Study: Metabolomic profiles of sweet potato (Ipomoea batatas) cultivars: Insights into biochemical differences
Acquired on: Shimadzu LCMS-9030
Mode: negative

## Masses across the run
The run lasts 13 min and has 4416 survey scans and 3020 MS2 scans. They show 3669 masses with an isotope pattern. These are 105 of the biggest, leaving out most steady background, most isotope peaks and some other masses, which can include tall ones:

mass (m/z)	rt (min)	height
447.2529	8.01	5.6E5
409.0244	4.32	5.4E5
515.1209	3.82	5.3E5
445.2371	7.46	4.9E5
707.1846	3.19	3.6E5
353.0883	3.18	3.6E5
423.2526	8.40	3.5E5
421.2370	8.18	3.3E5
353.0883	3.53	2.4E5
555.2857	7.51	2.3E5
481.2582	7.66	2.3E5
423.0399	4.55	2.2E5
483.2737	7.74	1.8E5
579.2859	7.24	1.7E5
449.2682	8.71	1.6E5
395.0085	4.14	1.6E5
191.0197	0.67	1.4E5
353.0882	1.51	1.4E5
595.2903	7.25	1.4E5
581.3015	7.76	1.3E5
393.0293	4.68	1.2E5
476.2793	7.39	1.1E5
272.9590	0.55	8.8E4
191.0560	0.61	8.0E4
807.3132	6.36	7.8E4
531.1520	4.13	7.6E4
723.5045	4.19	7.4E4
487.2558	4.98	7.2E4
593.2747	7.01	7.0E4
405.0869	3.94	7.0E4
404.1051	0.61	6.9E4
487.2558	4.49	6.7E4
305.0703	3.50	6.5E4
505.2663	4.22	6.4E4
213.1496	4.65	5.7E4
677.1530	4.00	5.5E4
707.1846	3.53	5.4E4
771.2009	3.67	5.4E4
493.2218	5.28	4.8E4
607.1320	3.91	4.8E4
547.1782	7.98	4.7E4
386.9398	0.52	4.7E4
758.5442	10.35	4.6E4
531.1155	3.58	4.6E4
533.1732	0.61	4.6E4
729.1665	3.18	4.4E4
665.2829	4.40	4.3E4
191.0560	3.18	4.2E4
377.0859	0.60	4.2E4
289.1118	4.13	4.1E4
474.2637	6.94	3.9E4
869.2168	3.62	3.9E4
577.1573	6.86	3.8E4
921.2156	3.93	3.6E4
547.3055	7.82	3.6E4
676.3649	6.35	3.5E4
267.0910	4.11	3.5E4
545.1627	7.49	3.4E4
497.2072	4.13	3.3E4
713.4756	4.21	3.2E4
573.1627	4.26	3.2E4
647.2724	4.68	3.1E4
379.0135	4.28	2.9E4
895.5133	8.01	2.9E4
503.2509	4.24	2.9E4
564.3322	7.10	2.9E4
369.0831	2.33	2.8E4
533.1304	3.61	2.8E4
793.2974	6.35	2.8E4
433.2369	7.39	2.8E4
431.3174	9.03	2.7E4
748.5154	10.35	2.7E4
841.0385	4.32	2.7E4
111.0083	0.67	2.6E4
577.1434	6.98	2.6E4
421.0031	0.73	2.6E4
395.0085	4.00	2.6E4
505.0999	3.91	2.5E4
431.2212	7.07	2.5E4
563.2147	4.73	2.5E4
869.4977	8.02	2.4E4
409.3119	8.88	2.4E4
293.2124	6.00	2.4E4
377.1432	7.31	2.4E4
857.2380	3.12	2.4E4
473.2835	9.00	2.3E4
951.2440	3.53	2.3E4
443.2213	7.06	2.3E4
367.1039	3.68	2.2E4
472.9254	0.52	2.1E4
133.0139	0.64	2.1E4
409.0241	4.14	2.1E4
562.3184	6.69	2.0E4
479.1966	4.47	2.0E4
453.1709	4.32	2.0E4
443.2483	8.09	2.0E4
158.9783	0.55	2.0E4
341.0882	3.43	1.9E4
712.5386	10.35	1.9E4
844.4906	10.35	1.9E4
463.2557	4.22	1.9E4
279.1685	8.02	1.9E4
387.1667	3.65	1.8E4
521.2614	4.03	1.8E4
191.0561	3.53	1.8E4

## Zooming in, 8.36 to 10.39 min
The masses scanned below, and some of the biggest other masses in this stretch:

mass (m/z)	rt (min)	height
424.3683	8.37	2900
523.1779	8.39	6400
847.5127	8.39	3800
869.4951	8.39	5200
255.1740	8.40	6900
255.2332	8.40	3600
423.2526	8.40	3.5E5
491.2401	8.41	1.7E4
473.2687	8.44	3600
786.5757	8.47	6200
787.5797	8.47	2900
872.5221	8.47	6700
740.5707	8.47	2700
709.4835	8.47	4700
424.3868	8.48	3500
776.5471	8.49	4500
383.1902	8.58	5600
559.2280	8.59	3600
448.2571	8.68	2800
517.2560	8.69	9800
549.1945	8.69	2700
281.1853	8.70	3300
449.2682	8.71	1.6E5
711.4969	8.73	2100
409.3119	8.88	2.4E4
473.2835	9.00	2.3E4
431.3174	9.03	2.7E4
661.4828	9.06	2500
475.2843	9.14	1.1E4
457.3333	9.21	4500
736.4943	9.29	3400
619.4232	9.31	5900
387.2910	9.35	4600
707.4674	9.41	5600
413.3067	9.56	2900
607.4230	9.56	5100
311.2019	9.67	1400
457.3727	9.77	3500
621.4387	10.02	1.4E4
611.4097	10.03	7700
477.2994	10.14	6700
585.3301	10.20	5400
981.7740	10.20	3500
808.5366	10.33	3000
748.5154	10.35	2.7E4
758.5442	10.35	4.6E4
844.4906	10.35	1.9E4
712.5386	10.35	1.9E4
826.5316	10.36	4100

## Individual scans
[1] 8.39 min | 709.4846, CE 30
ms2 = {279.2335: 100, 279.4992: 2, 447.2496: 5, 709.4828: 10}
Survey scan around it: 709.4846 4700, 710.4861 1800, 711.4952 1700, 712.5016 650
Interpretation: C40H70O8P-; most likely C40H71O8P as [M-H]-. No structure assigned. Likely class: Glycerophospholipids.
Annotated peaks:
279.2335 C18H31O2-
447.2496 C22H40O7P-
709.4828 precursor
Chance of each structure for C40H71O8P [M-H]-:
CCC=CCC=CCC=CCCCCCCCC(=O)OC(COC(=O)CCCCCCCC=CCCCCCCCC)COP(=O)(O)OC: 25%
CCC=CCC=CCC=CCCCCCCCCCC(=O)OC(COC(=O)CCCCCCCC=CCCCCCC)COP(=O)(O)OC: 7%
CCCCC=CCC=CCCCCCCCC(=O)OCC(COP(=O)(O)OCC)OC(=O)CCCCCCCC=CCC=CCCCCC: 6%
CCCC=CCC=CCCCCCCCC(=O)OCC(COP(=O)(O)OCCC)OC(=O)CCCCCCCC=CCC=CCCCCC: 4%
none of these: 58%

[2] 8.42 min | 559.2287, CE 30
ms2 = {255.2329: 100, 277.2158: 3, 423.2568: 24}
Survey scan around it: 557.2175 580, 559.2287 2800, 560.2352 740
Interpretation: Ion formula probably C24H39F3O9P-. Another ion of the same compound would help confirm this.
Annotated peaks:
255.2329 C16H31O2-
423.2568 C21H37F2O6-

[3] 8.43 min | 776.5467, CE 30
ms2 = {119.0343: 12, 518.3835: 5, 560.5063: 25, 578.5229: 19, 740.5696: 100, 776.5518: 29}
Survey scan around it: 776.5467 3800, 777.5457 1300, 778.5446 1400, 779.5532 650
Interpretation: Likely the lipid HexCer 36:2;O3 (C42H79NO9, [M+Cl]-).
Annotated peaks:
119.0343 C4H7O4-
560.5063 C36H66NO3-
740.5696 C42H78NO9- loss of HCl
776.5518 precursor

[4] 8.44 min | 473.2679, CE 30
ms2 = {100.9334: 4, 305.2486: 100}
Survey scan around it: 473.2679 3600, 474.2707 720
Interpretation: Ion formula probably C22H43NaO7P-. Another ion of the same compound would help confirm this.
Annotated peaks:
305.2486 C20H33O2-

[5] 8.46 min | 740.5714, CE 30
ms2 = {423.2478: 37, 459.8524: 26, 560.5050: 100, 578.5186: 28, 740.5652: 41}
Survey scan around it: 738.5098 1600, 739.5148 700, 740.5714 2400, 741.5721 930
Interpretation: Comes out with scan 3, and together they fit one molecule, C42H79NO9, as [M+Cl]- there and [M-H]- here. Likely the lipid HexCer 36:2;O3 (C42H79NO9, [M-H]-).
Annotated peaks:
560.5050 C36H66NO3-
740.5652 precursor

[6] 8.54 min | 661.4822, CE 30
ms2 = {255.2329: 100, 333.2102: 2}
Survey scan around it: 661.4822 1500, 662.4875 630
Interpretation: C36H70O8P-; most likely C36H71O8P as [M-H]-. No structure assigned. Likely class: Glycerophospholipids. A better scan would help confirm this.
Annotated peaks:
255.2329 C16H31O2-

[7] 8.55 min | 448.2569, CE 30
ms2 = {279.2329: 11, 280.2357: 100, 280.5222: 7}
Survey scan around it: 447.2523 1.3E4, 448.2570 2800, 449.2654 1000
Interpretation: Ion formula probably C22H40O7P-. What was isolated is the M+1 isotope of that ion.

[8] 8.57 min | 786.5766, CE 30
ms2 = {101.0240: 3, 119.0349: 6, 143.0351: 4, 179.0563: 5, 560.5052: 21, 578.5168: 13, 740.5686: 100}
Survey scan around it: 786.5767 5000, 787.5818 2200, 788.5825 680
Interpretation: Comes out with scan 3, and the two masses fit one molecule, C42H79NO9, as [M+Cl]- there and [M+HCOO]- here. So this ion is probably C43H80NO11-.
Annotated peaks:
119.0349 C4H7O4-
143.0351 C6H7O4-
179.0563 C6H11O6-
560.5052 C36H66NO3-
578.5168 C36H68NO4-
740.5686 C42H78NO9- loss of CH2O2

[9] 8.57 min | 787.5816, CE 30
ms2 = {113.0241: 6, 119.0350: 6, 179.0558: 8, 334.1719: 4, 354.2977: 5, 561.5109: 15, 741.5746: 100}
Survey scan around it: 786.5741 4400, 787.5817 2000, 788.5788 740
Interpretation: The ion is C43H80NO11-. Likely class: Sphingolipids. What was isolated is the M+1 isotope of that ion.

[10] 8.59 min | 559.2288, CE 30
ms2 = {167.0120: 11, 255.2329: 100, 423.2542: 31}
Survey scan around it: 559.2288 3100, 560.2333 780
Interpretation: Ion formula probably C24H39F3O9P-. Another ion of the same compound would help confirm this.
Annotated peaks:
255.2329 C16H31O2-
423.2542 C21H37F2O6-

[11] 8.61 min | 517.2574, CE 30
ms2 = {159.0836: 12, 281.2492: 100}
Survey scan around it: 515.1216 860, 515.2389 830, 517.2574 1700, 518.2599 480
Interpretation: C23H43NaO9P-; most likely C22H43O7P as [M-H+HCOONa]-. No structure assigned. Likely class: Glycerophospholipids. Another ion of the same compound would help confirm this.
Annotated peaks:
281.2492 C18H33O2-

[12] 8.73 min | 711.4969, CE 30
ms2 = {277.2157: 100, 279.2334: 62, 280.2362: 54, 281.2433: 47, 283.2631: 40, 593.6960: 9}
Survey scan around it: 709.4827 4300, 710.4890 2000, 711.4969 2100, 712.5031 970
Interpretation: C40H72O8P-; most likely C40H73O8P as [M-H]-. No structure assigned. Likely class: Glycerophospholipids.
Annotated peaks:
277.2157 C18H29O2-
279.2334 C18H31O2-
283.2631 C18H35O2-
Chance of each structure for C40H73O8P [M-H]-:
CCC=CCC=CCC=CCCCCCCCC(=O)OC(COC(=O)CCCCCCCCCCCCCCCCC)COP(=O)(O)OC: 50%
none of these: 50%

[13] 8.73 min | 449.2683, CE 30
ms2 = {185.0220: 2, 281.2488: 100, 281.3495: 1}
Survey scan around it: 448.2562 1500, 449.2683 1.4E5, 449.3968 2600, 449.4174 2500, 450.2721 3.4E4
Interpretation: Comes out with scan 11, and the two masses fit one molecule, C22H43O7P, as [M-H+HCOONa]- there and [M-H]- here. [M-H]- of C22H43O7P; a weak lead is CCCCCCCCC=CCCCCCCCC(=O)OCC(O)COP(=O)(O)OC or something close to it. Likely class: Glycerophospholipids.
Annotated peaks:
281.2488 C18H33O2-
Chance of each structure for C22H43O7P [M-H]-:
CCCCCCCCC=CCCCCCCCC(=O)OCC(O)COP(=O)(O)OC: 34%
CCCCCCCCC=CCCCCCCCC(=O)OC(CO)COP(=O)(O)OC: 19%
(2-methoxy-3-phosphonooxypropyl) (Z)-octadec-9-enoate, CCCCCCCCC=CCCCCCCCC(=O)OCC(COP(=O)(O)O)OC: 4%
none of these: 43%

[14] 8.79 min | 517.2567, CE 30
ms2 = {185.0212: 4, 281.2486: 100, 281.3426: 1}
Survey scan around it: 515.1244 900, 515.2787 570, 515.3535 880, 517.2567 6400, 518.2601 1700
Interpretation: Appears at about the same time as scan 13, and the two masses fit one molecule, C22H43O7P, as [M-H]- there and [M-H+HCOONa]- here. That would make the ion C23H43NaO9P-.
Annotated peaks:
281.2486 C18H33O2-

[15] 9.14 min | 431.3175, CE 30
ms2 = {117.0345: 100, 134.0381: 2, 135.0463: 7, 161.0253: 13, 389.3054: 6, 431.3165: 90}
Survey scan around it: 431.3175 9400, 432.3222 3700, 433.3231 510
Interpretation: C27H43O4-; most likely C27H44O4 as [M-H]-. No structure assigned.
Annotated peaks:
117.0345 C8H5O-
389.3054 C25H41O3- loss of C2H2O
431.3165 precursor

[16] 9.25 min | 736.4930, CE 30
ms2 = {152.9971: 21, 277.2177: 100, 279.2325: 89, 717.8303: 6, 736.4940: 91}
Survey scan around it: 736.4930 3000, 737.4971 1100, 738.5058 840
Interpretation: C41H71NO8P-; most likely C41H72NO8P as [M-H]-. No structure assigned. Likely class: Glycerophospholipids.
Annotated peaks:
277.2177 C18H29O2-
279.2325 C18H31O2-
736.4940 precursor

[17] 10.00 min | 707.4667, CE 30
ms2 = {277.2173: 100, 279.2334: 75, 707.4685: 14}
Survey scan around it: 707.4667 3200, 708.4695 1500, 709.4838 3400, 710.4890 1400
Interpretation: [M+Na-2H]- of C38H71O8P; probably CCCCCC=CCC=CCCCCCCCC(=O)OC(COC(=O)CCCCCCCCCCCCCCC)COP(=O)(O)OC or a near isomer. Likely class: Glycerophospholipids. Another ion of the same compound would help confirm this.
Annotated peaks:
277.2173 C18H29O2-
279.2334 C18H31O2-
707.4685 precursor

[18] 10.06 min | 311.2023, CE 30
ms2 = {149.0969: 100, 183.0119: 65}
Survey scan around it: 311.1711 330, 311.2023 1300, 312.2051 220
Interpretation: C21H27O2-; most likely C21H28O2 as [M-H]-. No structure assigned. Likely class: Benzene and substituted derivatives.
Annotated peaks:
149.0969 C10H13O-
Chance of each structure for C21H28O2 [M-H]-:
2-[(3,5-diethyl-2-hydroxyphenyl)methyl]-4,6-diethylphenol, CCc1cc(CC)c(O)c(Cc2cc(CC)cc(CC)c2O)c1: 10%
Cc1cc(Cc2cc(C)c(C(C)C)cc2O)c(O)cc1C(C)C: 7%
2-tert-butyl-6-[(3-tert-butyl-2-hydroxyphenyl)methyl]phenol, CC(C)(C)c1cccc(Cc2cccc(C(C)(C)C)c2O)c1O: 6%
4-tert-butyl-2-[(5-tert-butyl-2-hydroxyphenyl)methyl]phenol, CC(C)(C)c1ccc(O)c(Cc2cc(C(C)(C)C)ccc2O)c1: 6%
none of these: 71%

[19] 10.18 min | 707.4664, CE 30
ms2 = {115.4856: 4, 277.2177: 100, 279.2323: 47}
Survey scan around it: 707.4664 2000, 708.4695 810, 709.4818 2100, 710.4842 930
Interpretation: C40H68O8P-; most likely C40H69O8P as [M-H]-. No structure assigned. Likely class: Glycerophospholipids.
Annotated peaks:
277.2177 C18H29O2-
279.2323 C18H31O2-
Chance of each structure for C40H69O8P [M-H]-:
CCCCCC=CCC=CCC=CCCCCC(=O)OCC(COP(=O)(O)OC)OC(=O)CCCCCCCC=CCC=CCCCCC (in silico): 16%
none of these: 84%

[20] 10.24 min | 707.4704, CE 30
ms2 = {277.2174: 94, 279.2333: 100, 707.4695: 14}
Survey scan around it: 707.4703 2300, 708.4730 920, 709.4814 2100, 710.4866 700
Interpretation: C40H68O8P-; most likely C40H69O8P as [M-H]-. No structure assigned. Likely class: Glycerophospholipids.
Annotated peaks:
277.2174 C18H29O2-
279.2333 C18H31O2-
707.4695 precursor
Chance of each structure for C40H69O8P [M-H]-:
CCCCCC=CCC=CCC=CCCCCC(=O)OCC(COP(=O)(O)OC)OC(=O)CCCCCCCC=CCC=CCCCCC (in silico): 16%
none of these: 84%

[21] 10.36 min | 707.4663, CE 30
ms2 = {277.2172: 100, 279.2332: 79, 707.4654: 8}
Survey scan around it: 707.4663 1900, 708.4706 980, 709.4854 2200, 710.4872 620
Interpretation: [M+Na-2H]- of C38H71O8P; probably CCCCCC=CCC=CCCCCCCCC(=O)OC(COC(=O)CCCCCCCCCCCCCCC)COP(=O)(O)OC or a near isomer. Likely class: Glycerophospholipids. Another ion of the same compound would help confirm this.
Annotated peaks:
277.2172 C18H29O2-
279.2332 C18H31O2-
707.4654 precursor

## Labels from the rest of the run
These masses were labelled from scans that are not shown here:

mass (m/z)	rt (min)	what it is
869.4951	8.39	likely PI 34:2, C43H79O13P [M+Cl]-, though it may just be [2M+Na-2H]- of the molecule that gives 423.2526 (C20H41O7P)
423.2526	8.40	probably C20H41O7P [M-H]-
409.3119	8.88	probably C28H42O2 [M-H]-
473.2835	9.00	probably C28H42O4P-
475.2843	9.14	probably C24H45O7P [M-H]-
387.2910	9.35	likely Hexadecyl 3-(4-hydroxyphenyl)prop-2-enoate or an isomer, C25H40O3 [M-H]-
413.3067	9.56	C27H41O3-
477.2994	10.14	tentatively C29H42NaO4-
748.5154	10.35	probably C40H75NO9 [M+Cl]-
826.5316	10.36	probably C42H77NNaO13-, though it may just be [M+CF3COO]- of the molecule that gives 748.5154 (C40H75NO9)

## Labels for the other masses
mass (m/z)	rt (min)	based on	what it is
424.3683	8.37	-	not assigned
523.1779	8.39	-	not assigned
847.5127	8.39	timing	probably [2M-H]- of the molecule that gives 423.2526 (C20H41O7P)
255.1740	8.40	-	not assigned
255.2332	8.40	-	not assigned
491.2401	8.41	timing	probably [M-H+HCOONa]- of the molecule that gives 423.2526 (C20H41O7P)
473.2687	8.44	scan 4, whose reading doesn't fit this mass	not assigned
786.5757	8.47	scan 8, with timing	probably [M+HCOO]- of the molecule that gives 776.5471 (likely HexCer 36:2;O3)
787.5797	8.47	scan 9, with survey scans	probably an isotope peak of 786.5757
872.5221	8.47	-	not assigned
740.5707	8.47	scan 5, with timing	probably [M-H]- of the molecule that gives 776.5471 (likely HexCer 36:2;O3)
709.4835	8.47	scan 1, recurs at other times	probably C40H71O8P [M-H]- (perhaps background, or a peak's tail)
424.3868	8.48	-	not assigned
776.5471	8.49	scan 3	likely HexCer 36:2;O3, C42H79NO9 [M+Cl]-
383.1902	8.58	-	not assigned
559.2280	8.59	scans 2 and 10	tentatively C24H39F3O9P-
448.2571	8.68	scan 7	perhaps an isotope peak of C22H40O7P-
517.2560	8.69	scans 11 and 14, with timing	probably [M-H+HCOONa]- of the molecule that gives 449.2682 (tentatively CCCCCCCCC=CCCCCCCCC(=O)OCC(O)COP(=O)(O)OC or an isomer)
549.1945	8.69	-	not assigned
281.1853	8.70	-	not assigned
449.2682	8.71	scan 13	tentatively CCCCCCCCC=CCCCCCCCC(=O)OCC(O)COP(=O)(O)OC or an isomer, C22H43O7P [M-H]-
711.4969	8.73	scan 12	probably C40H73O8P [M-H]-
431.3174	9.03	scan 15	probably C27H44O4 [M-H]-
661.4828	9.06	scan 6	probably C36H71O8P [M-H]-
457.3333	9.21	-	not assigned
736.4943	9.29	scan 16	probably C41H72NO8P [M-H]-
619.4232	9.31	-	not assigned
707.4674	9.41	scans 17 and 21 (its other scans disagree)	likely CCCCCC=CCC=CCCCCCCCC(=O)OC(COC(=O)CCCCCCCCCCCCCCC)COP(=O)(O)OC or an isomer, C38H71O8P [M+Na-2H]-
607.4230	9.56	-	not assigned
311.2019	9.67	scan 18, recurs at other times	probably C21H28O2 [M-H]- (perhaps background, or a peak's tail)
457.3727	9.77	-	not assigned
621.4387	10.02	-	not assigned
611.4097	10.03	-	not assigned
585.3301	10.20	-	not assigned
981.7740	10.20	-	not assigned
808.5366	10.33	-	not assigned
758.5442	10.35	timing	probably [M+HCOO]- of the molecule that gives 748.5154 (C40H75NO9)
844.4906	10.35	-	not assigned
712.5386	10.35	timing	probably [M-H]- of the molecule that gives 748.5154 (C40H75NO9)

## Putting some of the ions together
- At 8.40 min, 3 masses probably come from one molecule, C20H41O7P: 423.2526 [M-H]-, 491.2401 [M-H+HCOONa]- and 847.5127 [2M-H]-.
- At 8.49 min, 3 masses probably come from one molecule, likely HexCer 36:2;O3 (C42H79NO9): 776.5471 [M+Cl]-, 740.5707 [M-H]- and 786.5757 [M+HCOO]-.
- At 8.71 min, 2 masses probably come from one molecule, tentatively CCCCCCCCC=CCCCCCCCC(=O)OCC(O)COP(=O)(O)OC or an isomer (C22H43O7P): 449.2682 [M-H]- and 517.2560 [M-H+HCOONa]-.
- At 10.35 min, 3 masses probably come from one molecule, C40H75NO9: 748.5154 [M+Cl]-, 712.5386 [M-H]- and 758.5442 [M+HCOO]-.